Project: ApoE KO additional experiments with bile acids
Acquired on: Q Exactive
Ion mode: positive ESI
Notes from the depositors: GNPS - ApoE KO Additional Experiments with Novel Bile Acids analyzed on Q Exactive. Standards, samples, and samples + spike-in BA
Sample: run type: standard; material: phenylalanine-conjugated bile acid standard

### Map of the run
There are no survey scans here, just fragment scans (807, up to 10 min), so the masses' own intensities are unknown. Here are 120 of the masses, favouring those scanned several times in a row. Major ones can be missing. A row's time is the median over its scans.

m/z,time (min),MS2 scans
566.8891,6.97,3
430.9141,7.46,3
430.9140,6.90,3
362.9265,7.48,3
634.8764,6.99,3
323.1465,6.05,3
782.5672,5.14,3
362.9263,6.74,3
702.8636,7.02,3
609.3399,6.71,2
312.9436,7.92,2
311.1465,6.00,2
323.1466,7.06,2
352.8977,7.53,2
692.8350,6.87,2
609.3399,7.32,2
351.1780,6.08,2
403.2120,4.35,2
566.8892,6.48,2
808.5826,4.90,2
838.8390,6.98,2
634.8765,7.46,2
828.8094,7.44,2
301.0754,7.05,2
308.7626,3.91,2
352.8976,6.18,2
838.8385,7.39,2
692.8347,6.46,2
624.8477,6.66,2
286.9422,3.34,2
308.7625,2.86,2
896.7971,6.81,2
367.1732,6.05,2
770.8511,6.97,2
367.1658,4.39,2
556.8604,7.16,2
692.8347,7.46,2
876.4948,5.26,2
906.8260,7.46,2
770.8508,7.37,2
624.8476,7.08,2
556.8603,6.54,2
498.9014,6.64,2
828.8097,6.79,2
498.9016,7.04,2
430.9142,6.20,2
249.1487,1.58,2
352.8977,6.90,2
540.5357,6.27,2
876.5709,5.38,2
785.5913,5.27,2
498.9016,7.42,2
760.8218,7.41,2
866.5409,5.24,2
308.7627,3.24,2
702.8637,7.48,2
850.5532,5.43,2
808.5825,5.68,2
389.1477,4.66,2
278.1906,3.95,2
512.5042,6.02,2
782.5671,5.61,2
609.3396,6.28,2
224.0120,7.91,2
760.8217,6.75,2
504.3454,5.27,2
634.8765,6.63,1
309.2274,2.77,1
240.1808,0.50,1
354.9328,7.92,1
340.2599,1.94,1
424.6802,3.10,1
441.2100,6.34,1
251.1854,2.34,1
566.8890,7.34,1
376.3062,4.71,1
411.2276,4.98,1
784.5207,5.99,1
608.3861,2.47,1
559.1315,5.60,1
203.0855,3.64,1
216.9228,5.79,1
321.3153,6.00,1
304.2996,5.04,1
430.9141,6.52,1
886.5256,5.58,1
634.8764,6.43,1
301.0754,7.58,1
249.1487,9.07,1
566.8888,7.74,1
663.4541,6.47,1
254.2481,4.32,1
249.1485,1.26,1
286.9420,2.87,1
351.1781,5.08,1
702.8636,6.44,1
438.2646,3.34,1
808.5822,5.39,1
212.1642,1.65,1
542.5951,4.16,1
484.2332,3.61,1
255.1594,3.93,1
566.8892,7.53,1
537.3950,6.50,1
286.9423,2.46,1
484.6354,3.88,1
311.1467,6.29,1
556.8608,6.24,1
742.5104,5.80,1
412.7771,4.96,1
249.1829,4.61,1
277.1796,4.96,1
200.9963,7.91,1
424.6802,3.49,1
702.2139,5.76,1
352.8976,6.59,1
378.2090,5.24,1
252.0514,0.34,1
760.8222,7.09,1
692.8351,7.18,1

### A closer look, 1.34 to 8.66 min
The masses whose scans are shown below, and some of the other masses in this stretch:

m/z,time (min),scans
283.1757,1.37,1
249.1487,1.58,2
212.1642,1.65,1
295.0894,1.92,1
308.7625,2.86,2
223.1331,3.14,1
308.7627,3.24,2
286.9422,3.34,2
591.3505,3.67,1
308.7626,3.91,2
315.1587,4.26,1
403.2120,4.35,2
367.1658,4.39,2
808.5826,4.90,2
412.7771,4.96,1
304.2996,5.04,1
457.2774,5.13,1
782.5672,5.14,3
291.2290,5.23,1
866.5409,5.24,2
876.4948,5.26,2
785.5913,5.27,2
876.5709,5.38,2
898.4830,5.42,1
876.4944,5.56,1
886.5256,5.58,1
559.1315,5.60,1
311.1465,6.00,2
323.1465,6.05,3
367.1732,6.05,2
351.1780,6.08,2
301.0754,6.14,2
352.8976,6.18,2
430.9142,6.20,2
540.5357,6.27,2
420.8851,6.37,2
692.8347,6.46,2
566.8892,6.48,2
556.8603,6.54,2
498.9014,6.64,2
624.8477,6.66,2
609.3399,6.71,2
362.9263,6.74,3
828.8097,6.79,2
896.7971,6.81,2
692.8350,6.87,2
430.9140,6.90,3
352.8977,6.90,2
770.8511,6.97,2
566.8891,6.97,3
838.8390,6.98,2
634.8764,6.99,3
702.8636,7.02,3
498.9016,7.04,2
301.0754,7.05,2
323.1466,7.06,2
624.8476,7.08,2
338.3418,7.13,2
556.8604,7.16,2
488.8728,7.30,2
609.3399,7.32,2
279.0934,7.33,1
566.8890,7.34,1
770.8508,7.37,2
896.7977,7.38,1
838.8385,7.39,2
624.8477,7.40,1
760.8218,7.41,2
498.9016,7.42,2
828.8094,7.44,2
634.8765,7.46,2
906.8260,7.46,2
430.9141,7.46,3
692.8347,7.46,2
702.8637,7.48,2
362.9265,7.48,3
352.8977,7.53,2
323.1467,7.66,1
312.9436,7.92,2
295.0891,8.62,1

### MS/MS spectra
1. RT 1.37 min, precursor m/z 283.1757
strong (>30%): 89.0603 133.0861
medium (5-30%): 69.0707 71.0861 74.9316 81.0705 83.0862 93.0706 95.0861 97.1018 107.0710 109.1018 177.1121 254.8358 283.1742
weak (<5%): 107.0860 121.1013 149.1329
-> [M+H]+ of C12H26O7, probably Hexaethylene glycol, OCCOCCOCCOCCOCCOCCO.
Assigned peaks:
- 69.0707 C5H9+
- 71.0861 C5H11+
- 81.0705 C6H9+
- 83.0862 C6H11+
- 89.0603 C4H9O2+ (piece *CCOCCO)
- 93.0706 C7H9+
- 95.0861 C7H11+
- 97.1018 C7H13+
- 107.0710 C4H11O3+ (piece *OCCOCCO)
- 107.0860 C8H11+
- 109.1018 C8H13+
- 121.1013 C9H13+
- 133.0861 C6H13O3+ (piece *CCOCCOCCO)
- 149.1329 C11H17+
- 177.1121 C8H17O4+ (piece *CCOCCOCCOCCO)
- 283.1742 C12H27O7+ precursor
Chance of each structure for C12H26O7 [M+H]+:
- Hexaethylene glycol, OCCOCCOCCOCCOCCOCCO: 0.84
- none of these: 0.16

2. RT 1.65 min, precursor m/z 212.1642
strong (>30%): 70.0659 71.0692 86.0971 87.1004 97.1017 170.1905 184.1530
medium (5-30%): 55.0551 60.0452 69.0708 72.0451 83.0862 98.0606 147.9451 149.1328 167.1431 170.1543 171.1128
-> Best ion formula, uncertain: C12H22NO2+.
Assigned peaks:
- 55.0551 C4H7+
- 60.0452 C2H6NO+
- 69.0708 C5H9+
- 70.0659 C4H8N+
- 72.0451 C3H6NO+
- 83.0862 C6H11+
- 86.0971 C5H12N+
- 97.1017 C7H13+
- 98.0606 C5H8NO+
- 149.1328 C11H17+ loss of CH5NO2
- 167.1431 C11H19O+ loss of CH3NO
- 170.1543 C10H20NO+ loss of C2H2O
Chance of each structure for C12H21NO2 [M+H]+:
- undecanoyl isocyanate, CCCCCCCCCCC(=O)N=C=O: 0.19
- azacyclotridecane-2,13-dione, O=C1CCCCCCCCCCC(=O)N1: 0.03
- none of these: 0.78

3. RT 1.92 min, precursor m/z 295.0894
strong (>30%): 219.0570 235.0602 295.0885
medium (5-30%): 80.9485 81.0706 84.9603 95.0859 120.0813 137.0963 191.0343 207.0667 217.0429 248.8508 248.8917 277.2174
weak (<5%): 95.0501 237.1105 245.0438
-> Precursor loses C6H6 to 217.0429. Low-mass fragments fit 95.0859 C7H11+, 81.0706 C6H9+.

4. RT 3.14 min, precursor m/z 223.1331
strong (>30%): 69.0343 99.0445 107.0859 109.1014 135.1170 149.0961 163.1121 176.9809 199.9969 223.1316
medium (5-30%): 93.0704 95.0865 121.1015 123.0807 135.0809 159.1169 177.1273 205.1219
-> Precursor loses H2O to 205.1219, CH2O2 to 177.1273, C2H4O2 to 163.1121, CH2O2 + H2O to 159.1169. Low-mass fragments fit 163.1121 C11H15O+, 159.1169 C12H15+, 135.1170 C10H15+, 135.0809 C9H11O+, 123.0807 C8H11O+, 121.1015 C9H13+, 109.1014 C8H13+, 107.0859 C8H11+, 99.0445 C5H7O2+, 93.0704 C7H9+, 69.0343 C4H5O+.

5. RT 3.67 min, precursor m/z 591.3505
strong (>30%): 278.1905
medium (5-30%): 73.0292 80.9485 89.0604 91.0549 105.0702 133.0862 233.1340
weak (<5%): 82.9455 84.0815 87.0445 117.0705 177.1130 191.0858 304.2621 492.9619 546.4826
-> Low-mass fragments fit 133.0862 C6H13O3+, 105.0702 C8H9+, 91.0549 C7H7+, 89.0604 C4H9O2+, 73.0292 C3H5O2+. Ranked ion formulas (unconfirmed): C29H55N2O6S2+, score 0.08.

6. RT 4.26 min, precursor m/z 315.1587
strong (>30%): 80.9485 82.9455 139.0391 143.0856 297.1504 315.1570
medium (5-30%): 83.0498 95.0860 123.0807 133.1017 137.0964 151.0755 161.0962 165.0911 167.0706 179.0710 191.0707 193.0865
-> Low-mass fragments fit 143.0856 C11H11+, 139.0391 C7H7O3+, 137.0964 C9H13O+, 133.1017 C10H13+, 123.0807 C8H11O+, 95.0860 C7H11+, 83.0498 C5H7O+.

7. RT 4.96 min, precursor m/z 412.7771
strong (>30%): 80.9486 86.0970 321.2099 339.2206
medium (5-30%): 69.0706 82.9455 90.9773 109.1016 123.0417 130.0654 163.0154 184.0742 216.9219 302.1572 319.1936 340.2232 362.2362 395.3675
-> Low-mass fragments fit 130.0654 C9H8N+, 109.1016 C8H13+, 86.0970 C5H12N+, 69.0706 C5H9+. Commonly read as 130.0654 (indole methylene), though other structures fit.

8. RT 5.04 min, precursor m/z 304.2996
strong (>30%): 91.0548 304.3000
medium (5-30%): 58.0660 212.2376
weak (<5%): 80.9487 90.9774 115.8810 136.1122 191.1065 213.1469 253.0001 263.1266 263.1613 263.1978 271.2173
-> Tentatively Benzododecinium, CCCCCCCCCCCC[N+](C)(C)Cc1ccccc1 or a related isomer (C21H38N, [M]+). This spectrum alone may not be enough to confirm it.
Assigned peaks:
- 58.0660 C3H8N+
- 91.0548 C7H7+
- 136.1122 C9H14N+
- 212.2376 C14H30N+ loss of C7H8
- 304.3000 C21H38N+ precursor

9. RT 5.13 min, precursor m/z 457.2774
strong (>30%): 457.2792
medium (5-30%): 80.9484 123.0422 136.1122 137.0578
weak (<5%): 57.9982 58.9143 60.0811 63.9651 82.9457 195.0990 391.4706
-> Low-mass fragments fit 136.1122 C9H14N+, 60.0811 C3H10N+.

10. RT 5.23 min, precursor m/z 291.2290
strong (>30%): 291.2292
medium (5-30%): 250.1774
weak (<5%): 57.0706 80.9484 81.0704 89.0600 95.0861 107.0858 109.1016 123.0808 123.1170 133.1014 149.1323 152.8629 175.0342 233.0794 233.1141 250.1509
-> Low-mass fragments fit 123.1170 C9H15+, 109.1016 C8H13+, 95.0861 C7H11+, 89.0600 C4H9O2+, 81.0704 C6H9+, 57.0706 C4H9+.

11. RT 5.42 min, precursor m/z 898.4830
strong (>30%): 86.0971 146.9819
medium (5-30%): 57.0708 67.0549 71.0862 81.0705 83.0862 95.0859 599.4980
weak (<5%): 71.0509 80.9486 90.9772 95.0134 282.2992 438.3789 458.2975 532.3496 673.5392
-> Low-mass fragments fit 95.0859 C7H11+, 86.0971 C5H12N+, 83.0862 C6H11+, 81.0705 C6H9+, 71.0862 C5H11+, 67.0549 C5H7+. Commonly read as 86.0971 (leucine or isoleucine immonium), though other structures fit.

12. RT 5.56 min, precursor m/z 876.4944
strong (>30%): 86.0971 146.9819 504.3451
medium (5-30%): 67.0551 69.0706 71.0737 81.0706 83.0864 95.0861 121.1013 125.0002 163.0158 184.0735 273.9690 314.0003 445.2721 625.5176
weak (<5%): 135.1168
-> Low-mass fragments fit 121.1013 C9H13+, 95.0861 C7H11+, 86.0971 C5H12N+, 83.0864 C6H11+, 81.0706 C6H9+, 69.0706 C5H9+.

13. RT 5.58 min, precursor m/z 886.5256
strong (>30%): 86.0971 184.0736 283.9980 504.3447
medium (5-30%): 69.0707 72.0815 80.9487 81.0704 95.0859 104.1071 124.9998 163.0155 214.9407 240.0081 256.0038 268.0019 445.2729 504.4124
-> Low-mass fragments fit 104.1071 C5H14NO+, 95.0859 C7H11+, 86.0971 C5H12N+, 81.0704 C6H9+, 72.0815 C4H10N+.

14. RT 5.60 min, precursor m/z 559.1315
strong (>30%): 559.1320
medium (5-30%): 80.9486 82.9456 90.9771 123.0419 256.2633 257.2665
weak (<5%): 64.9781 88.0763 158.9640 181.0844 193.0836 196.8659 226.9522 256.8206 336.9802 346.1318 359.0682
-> Low-mass fragments fit 88.0763 C4H10NO+.

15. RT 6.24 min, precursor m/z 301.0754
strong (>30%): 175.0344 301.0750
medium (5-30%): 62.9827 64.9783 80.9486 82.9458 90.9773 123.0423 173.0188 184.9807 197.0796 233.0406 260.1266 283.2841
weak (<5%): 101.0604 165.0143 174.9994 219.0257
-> Best ion formula, uncertain: C18H15NaOP+. Another ion of the same compound would help confirm this. Much of the strong signal is not assigned to this ion.

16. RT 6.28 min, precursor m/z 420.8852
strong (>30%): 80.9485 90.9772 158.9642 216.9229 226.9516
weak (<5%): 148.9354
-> Reads as inorganic or metal-containing ion.

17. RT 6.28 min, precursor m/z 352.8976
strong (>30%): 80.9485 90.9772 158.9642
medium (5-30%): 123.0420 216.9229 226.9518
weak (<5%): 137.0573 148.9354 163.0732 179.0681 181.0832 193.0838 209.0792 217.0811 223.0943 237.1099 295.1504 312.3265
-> Reads as inorganic or metal-containing ion.

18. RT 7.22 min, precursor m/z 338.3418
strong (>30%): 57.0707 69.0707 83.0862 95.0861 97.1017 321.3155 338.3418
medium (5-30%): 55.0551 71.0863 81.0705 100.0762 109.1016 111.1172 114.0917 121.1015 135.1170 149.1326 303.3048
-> Ion C22H44NO+, likely [M+H]+ of C22H43NO; structure open. Likely class: Fatty Acyls.
Assigned peaks:
- 55.0551 C4H7+
- 57.0707 C4H9+
- 69.0707 C5H9+
- 71.0863 C5H11+
- 81.0705 C6H9+
- 83.0862 C6H11+
- 95.0861 C7H11+
- 97.1017 C7H13+
- 100.0762 C5H10NO+
- 109.1016 C8H13+
- 111.1172 C8H15+
- 114.0917 C6H12NO+
- 121.1015 C9H13+
- 135.1170 C10H15+
- 149.1326 C11H17+
- 303.3048 C22H39+ loss of H2O + NH3
- 321.3155 C22H41O+ loss of NH3
- 338.3418 C22H44NO+ precursor

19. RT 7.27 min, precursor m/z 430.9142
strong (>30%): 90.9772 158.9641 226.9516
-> Reads as salt cluster ion.

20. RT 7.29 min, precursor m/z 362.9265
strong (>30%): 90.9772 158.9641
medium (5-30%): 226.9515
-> Reads as salt cluster ion.

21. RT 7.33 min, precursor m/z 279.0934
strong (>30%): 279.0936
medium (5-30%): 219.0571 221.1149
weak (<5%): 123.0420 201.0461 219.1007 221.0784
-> Best ion formula, uncertain: C18H16OP+. This scan alone may not settle the call.

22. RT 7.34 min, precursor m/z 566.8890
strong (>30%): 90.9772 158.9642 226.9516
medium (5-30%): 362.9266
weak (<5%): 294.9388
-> Reads as salt cluster ion.

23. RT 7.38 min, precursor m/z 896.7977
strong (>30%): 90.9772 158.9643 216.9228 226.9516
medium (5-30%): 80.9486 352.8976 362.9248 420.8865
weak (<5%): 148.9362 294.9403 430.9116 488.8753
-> Likely salt cluster ion: C12H12O24ClNa14+.

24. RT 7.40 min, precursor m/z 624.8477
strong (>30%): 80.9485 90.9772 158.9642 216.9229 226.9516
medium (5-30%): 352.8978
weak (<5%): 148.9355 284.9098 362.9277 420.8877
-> Reads as inorganic or metal-containing ion.

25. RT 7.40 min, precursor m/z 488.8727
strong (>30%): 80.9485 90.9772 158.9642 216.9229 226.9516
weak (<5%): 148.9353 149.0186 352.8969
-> Reads as inorganic or metal-containing ion.

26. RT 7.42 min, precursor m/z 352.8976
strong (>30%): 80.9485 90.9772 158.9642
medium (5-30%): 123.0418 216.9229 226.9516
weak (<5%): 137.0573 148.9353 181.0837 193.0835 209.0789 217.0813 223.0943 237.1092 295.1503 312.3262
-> Reads as inorganic or metal-containing ion.

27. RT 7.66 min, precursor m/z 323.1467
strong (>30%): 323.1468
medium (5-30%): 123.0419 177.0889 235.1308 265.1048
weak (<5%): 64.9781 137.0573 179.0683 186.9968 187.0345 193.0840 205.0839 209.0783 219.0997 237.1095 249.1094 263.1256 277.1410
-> Ion C15H24NaO6+, likely [M+Na]+ of C15H24O6; structure open.
Assigned peaks:
- 123.0419 C5H8NaO2+
- 137.0573 C6H10NaO2+
- 177.0889 C9H14NaO2+
- 179.0683 C8H12NaO3+
- 193.0840 C9H14NaO3+
- 205.0839 C10H14NaO3+
- 209.0783 C9H14NaO4+
- 219.0997 C11H16NaO3+
- 235.1308 C12H20NaO3+ loss of C3H4O3
- 263.1256 C13H20NaO4+ loss of C2H4O2
- 265.1048 C12H18NaO5+ loss of C3H6O
- 323.1468 C15H24NaO6+ precursor

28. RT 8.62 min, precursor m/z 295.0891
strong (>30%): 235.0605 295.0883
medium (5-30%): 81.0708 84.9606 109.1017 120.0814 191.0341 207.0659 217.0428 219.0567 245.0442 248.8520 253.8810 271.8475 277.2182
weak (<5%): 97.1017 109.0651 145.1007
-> Precursor loses C6H6 to 217.0428. Low-mass fragments fit 109.0651 C7H9O+.

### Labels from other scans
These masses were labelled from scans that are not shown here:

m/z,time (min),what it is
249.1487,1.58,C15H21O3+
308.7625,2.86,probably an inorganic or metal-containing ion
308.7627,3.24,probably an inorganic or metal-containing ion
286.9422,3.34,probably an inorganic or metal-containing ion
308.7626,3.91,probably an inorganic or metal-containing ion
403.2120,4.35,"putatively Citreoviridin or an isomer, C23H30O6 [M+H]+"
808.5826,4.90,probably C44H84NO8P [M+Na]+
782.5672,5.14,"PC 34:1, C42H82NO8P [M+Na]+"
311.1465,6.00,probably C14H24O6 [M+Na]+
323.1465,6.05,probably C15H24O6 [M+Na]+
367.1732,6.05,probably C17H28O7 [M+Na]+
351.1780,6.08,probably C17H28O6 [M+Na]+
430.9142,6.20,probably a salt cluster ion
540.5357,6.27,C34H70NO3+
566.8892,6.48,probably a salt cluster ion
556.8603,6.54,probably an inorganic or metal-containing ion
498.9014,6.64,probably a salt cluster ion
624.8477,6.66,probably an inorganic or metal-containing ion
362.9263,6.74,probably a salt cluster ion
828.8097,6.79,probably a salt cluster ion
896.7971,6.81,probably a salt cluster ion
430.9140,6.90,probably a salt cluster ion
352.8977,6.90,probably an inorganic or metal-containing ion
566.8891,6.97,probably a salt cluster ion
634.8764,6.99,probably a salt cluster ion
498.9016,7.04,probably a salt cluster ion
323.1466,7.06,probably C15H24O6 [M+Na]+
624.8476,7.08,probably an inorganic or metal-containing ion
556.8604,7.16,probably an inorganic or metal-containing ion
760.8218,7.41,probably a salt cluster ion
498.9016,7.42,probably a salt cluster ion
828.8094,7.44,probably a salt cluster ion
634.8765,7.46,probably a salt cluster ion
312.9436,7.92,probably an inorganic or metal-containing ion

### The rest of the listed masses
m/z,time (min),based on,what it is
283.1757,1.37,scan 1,"likely Hexaethylene glycol, C12H26O7 [M+H]+, usually a lab contaminant"
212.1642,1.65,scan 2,tentatively C12H22NO2+
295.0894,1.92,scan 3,unassigned
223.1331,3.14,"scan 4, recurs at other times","unassigned (perhaps background, or a peak's tail)"
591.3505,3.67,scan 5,unassigned
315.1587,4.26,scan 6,unassigned
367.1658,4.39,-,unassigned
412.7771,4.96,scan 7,unassigned
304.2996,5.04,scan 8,"tentatively Benzododecinium or an isomer, C21H38N [M]+, usually a lab contaminant"
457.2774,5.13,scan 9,unassigned
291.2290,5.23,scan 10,unassigned
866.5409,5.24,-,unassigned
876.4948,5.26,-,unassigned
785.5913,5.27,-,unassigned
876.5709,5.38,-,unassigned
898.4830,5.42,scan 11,unassigned
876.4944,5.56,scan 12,unassigned
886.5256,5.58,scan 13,unassigned
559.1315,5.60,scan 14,unassigned
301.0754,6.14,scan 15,tentatively C18H15NaOP+ (the spectrum may be mixed)
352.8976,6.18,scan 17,probably an inorganic or metal-containing ion
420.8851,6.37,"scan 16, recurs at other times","probably an inorganic or metal-containing ion (perhaps background, or a peak's tail)"
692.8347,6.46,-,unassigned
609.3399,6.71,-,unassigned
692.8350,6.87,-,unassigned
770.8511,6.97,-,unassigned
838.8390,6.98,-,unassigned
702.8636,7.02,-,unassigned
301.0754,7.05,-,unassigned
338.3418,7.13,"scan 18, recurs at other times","probably C22H43NO [M+H]+ (perhaps background, or a peak's tail)"
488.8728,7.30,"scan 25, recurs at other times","probably an inorganic or metal-containing ion (perhaps background, or a peak's tail)"
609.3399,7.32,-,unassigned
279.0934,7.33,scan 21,tentatively C18H16OP+
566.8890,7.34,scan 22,probably a salt cluster ion
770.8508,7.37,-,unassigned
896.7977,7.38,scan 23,probably a salt cluster ion
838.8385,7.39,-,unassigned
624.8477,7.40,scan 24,probably an inorganic or metal-containing ion
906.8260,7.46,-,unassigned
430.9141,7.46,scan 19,probably a salt cluster ion
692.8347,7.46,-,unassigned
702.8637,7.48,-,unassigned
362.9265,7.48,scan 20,probably a salt cluster ion
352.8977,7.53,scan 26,probably an inorganic or metal-containing ion
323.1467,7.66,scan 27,probably C15H24O6 [M+Na]+
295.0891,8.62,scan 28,unassigned